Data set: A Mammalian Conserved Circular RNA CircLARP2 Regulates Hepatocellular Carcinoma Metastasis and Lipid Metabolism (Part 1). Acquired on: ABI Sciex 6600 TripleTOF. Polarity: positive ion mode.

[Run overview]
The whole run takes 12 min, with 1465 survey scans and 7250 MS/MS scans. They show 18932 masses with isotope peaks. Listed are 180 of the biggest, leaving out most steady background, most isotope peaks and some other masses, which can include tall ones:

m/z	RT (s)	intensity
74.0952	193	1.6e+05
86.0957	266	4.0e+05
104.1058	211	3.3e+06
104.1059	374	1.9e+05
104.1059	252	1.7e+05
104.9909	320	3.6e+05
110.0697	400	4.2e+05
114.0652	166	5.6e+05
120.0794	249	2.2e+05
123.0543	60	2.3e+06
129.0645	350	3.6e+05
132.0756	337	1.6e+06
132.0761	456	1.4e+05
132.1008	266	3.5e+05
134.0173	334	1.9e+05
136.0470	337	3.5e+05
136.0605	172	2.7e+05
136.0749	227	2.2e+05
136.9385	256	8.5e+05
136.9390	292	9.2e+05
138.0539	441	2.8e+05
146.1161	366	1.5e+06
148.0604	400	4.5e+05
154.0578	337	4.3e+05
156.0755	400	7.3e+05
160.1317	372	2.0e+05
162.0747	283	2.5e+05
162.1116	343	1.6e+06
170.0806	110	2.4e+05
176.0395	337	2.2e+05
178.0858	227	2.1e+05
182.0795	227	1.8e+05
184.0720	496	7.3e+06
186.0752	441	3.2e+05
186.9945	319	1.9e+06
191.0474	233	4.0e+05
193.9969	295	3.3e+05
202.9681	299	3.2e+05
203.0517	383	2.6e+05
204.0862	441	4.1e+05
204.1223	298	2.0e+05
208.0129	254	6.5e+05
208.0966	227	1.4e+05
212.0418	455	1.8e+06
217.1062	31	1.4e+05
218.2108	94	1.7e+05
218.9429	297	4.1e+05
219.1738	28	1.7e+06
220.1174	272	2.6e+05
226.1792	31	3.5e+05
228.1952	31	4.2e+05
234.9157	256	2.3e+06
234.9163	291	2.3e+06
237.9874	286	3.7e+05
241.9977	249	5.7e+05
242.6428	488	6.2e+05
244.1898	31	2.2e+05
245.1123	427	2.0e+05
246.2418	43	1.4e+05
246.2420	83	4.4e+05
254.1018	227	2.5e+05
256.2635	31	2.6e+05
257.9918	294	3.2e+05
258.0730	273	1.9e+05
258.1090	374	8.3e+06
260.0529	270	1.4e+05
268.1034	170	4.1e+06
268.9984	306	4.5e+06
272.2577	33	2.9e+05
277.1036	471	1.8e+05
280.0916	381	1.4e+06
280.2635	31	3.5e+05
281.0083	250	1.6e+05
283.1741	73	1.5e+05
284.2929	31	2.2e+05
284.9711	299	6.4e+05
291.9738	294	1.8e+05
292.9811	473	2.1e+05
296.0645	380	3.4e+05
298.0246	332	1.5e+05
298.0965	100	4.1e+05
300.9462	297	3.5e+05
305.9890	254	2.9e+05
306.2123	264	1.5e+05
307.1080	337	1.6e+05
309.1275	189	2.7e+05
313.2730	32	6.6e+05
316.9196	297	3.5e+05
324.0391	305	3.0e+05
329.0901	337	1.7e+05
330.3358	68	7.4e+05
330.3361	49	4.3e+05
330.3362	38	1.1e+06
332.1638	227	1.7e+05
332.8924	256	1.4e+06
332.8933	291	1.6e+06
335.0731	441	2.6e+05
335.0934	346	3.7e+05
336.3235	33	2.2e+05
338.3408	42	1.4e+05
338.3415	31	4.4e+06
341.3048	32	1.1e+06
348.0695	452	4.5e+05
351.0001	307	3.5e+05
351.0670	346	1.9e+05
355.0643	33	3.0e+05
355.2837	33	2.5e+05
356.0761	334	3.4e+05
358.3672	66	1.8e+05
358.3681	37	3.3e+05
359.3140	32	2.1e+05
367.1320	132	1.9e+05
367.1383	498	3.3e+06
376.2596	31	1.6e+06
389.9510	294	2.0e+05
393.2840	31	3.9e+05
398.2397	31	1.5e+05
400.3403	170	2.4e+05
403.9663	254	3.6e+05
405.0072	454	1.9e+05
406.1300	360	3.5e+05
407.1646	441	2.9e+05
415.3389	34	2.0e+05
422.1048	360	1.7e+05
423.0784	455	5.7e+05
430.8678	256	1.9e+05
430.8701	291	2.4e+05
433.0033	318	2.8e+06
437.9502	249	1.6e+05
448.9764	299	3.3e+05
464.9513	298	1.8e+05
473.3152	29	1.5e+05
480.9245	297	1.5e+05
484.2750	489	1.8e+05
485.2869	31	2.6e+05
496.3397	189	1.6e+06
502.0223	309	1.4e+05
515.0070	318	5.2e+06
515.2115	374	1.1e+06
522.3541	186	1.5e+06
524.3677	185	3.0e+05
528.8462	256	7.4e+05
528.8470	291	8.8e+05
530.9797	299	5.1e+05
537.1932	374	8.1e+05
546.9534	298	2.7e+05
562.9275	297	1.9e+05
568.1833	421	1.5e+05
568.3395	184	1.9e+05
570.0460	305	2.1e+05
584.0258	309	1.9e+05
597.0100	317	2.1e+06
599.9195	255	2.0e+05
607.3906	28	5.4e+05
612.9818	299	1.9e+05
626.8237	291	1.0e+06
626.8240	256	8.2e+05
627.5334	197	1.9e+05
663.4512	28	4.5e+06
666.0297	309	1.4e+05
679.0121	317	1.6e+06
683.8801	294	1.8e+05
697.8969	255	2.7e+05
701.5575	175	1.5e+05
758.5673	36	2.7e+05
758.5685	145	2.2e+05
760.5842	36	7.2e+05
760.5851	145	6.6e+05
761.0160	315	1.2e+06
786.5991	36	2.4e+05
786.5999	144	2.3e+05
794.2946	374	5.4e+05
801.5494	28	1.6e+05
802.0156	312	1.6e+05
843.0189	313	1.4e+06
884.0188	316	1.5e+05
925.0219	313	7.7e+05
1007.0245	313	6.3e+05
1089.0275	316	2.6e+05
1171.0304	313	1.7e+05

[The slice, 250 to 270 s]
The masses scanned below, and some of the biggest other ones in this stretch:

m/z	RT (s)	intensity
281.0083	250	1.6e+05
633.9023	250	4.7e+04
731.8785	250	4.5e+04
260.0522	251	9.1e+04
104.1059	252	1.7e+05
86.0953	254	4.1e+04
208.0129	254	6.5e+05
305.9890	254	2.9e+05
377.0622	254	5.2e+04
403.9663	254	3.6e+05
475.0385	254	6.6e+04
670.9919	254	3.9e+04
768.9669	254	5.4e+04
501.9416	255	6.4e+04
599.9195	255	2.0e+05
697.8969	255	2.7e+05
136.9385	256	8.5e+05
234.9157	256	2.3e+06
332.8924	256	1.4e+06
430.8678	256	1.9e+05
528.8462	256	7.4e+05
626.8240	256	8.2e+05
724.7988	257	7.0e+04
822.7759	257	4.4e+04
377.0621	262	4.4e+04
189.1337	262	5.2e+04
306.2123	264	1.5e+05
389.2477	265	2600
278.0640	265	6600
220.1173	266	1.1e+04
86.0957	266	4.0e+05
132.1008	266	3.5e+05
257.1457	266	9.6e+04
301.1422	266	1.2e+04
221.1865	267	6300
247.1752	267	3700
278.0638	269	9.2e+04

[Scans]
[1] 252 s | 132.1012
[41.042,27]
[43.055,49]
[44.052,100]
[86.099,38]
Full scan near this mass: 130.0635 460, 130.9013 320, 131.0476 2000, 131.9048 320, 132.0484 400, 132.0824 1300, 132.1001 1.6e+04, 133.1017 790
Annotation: Ion formula C6H14NO2+; adduct and structure open. This scan alone may not settle the call. Some main peaks are unassigned, so the spectrum may be mixed.

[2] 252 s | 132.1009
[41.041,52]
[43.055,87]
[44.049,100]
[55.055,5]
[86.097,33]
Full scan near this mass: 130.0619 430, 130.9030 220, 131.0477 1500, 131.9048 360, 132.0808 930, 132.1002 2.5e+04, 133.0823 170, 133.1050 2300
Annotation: [M+H]+ of C6H13NO2; a weak lead is Isoleucine, CCC(C)C(N)C(=O)O or something close to it. Confidence 0.55. Class: Carboxylic acids and derivatives.
Peak formulas, by exact mass: 43.055: C3H7+ | 44.049: C2H6N+ | 55.055: C4H7+ | 86.097: C5H12N+

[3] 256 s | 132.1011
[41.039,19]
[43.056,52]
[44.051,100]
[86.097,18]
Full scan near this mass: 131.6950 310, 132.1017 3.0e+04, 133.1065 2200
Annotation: Ion formula C6H14NO2+; adduct and structure open. This scan alone may not settle the call. Some main peaks are unassigned, so the spectrum may be mixed.

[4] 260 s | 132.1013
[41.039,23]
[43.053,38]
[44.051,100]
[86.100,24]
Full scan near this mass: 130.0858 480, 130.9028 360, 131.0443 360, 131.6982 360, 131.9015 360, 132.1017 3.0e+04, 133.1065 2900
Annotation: Ion formula C6H14NO2+; adduct and structure open. This scan alone may not settle the call. Some main peaks are unassigned, so the spectrum may be mixed.

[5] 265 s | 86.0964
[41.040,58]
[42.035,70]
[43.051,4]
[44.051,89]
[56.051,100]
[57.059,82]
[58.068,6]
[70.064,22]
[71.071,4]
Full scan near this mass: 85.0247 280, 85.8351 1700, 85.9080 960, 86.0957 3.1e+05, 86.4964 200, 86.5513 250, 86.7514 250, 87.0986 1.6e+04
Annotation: Elutes with scan 3, which has this ion among its fragments, so it may be a piece formed before the scan. Without that clue: Likely formula C5H11N ([M+H]+, ion C5H12N+). Confidence 0.98.
Peak formulas, by exact mass: 41.040: C3H5+ | 42.035: C2H4N+ | 56.051: C3H6N+ | 70.064: C4H8N+

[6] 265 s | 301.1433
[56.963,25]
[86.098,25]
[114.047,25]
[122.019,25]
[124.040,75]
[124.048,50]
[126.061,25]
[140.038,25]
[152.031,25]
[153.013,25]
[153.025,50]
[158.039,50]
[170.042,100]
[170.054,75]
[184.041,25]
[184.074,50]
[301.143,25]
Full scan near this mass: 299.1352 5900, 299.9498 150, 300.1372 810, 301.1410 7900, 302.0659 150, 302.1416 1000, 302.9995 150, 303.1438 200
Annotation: Small ions: 124.040 C6H6NO2+. No confident formula. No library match.

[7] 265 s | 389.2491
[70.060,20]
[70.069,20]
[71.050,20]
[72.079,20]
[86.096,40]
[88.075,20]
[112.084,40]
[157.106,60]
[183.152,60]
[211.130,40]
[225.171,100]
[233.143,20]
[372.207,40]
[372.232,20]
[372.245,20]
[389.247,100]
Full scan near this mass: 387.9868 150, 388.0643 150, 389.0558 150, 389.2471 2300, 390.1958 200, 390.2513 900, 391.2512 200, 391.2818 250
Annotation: Small ions: 88.075 C4H10NO+, 86.096 C5H12N+, 72.079 C4H10N+, 71.050 C4H7O+. No confident formula. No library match.

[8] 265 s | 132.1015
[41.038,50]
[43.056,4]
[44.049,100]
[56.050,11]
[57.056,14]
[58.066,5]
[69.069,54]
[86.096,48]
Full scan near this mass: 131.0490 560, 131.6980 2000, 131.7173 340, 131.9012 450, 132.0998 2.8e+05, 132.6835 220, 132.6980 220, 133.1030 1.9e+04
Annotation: Ion formula C6H14NO2+; adduct and structure open. Confidence 0.99. Class: Carboxylic acids and derivatives.
Peak formulas, by exact mass: 41.038: C3H5+ | 44.049: C2H6N+ | 56.050: C3H6N+ | 58.066: C3H8N+ | 69.069: C5H9+ | 86.096: C5H12N+

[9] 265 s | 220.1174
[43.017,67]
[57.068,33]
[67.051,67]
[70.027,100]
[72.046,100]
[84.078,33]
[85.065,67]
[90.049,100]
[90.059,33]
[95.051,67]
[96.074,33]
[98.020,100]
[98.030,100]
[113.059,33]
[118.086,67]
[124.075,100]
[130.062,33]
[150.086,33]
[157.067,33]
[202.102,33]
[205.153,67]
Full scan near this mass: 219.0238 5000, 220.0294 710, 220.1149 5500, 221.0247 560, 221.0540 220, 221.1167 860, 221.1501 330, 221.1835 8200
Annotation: Ion formula C9H18NO5+; adduct and structure open.

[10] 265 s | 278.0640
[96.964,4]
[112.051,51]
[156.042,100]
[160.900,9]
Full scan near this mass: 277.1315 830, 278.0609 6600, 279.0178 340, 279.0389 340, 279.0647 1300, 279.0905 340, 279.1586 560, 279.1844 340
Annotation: Likely Dihydrobiopterin, CC(O)C(O)C1=Nc2c([nH]c(N)nc2=O)NC1 or a close isomer (C9H13N5O3, [M+K]+). This ion alone may not settle the call. Confidence 0.77.
Peak formulas, by exact mass: 156.042: C5H11KNO2+

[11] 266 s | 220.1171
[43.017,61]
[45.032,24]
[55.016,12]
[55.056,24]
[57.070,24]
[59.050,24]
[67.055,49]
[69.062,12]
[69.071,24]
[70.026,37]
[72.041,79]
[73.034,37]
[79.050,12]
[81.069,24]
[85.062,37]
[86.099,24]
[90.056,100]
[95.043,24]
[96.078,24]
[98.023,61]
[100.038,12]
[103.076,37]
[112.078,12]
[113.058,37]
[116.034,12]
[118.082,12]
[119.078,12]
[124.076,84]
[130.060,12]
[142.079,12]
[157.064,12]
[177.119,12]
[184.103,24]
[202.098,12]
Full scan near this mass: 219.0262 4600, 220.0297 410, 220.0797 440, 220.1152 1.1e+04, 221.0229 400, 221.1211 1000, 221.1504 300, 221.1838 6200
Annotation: Likely pantothenic acid, CC(C)(CO)C(O)C(=O)NCCC(=O)O (C9H17NO5, [M+H]+). Confidence 0.83.
Candidates for C9H17NO5 [M+H]+, with the chance of each: pantothenic acid, CC(C)(CO)C(O)C(=O)NCCC(=O)O: 83% | something else: 17%
Peak formulas, by exact mass: 43.017: C2H3O+ | 45.032: C2H5O+ | 57.070: C4H9+ | 59.050: C3H7O+ | 67.055: C5H7+ | 69.071: C5H9+ | 81.069: C6H9+ | 90.056: C3H8NO2+ | 98.023: C4H4NO2+ | 100.038: C4H6NO2+ | 103.076: C5H11O2+ | 116.034: C4H6NO3+ | 124.076: C7H10NO+

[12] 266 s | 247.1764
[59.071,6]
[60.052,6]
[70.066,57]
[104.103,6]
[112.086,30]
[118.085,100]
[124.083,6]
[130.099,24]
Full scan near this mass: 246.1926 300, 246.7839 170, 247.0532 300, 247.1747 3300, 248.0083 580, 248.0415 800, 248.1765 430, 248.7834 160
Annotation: Small ions: 118.085 C5H12NO2+, 70.066 C4H8N+. Tentative formulas, best first: C10H23N4O3+, score 0.19. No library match.

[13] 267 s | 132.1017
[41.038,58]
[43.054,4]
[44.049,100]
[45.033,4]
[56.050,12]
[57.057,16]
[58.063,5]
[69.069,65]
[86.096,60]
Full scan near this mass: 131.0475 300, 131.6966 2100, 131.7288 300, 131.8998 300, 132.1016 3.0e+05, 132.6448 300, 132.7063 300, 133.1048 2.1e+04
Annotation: Ion formula C6H14NO2+; adduct and structure open. Confidence 0.99. Class: Carboxylic acids and derivatives.
Peak formulas, by exact mass: 41.038: C3H5+ | 43.054: C3H7+ | 44.049: C2H6N+ | 45.033: C2H5O+ | 56.050: C3H6N+ | 69.069: C5H9+ | 86.096: C5H12N+

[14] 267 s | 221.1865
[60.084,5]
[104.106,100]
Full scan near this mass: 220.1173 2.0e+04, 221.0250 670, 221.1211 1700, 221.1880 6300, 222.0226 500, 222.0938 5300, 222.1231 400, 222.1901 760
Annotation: Small ions: 104.106 C5H14NO+. Tentative formulas, best first: C10H25N2O3+, score 0.16. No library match.

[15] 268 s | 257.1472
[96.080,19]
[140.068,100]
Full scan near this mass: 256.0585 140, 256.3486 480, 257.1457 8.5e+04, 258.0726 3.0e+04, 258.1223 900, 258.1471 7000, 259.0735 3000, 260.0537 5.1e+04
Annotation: Ion formula probably C10H22N2NaO4+. Confidence 0.82.
Peak formulas, by exact mass: 140.068: C5H11NNaO2+

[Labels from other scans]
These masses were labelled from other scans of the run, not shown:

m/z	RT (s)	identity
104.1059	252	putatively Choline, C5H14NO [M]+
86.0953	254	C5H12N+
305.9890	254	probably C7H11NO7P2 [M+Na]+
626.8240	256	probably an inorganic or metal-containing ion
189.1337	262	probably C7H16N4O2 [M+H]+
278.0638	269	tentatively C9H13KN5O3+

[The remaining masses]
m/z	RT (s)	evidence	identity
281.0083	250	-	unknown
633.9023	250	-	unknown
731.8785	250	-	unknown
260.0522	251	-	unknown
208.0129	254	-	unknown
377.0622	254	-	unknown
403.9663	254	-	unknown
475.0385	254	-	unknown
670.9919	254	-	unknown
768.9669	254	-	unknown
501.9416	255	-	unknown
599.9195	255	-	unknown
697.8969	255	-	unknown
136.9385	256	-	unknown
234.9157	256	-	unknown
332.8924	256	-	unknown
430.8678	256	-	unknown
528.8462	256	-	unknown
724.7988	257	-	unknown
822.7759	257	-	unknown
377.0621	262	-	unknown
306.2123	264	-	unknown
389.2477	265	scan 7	unknown
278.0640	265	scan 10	likely Dihydrobiopterin or an isomer, C9H13N5O3 [M+K]+
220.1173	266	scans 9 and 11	likely pantothenic acid, C9H17NO5 [M+H]+
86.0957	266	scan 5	probably C5H11N [M+H]+
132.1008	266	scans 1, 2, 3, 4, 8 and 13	tentatively Isoleucine or an isomer, C6H13NO2 [M+H]+
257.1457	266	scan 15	tentatively C10H22N2NaO4+
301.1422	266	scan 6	unknown
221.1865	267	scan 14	unknown
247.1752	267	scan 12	unknown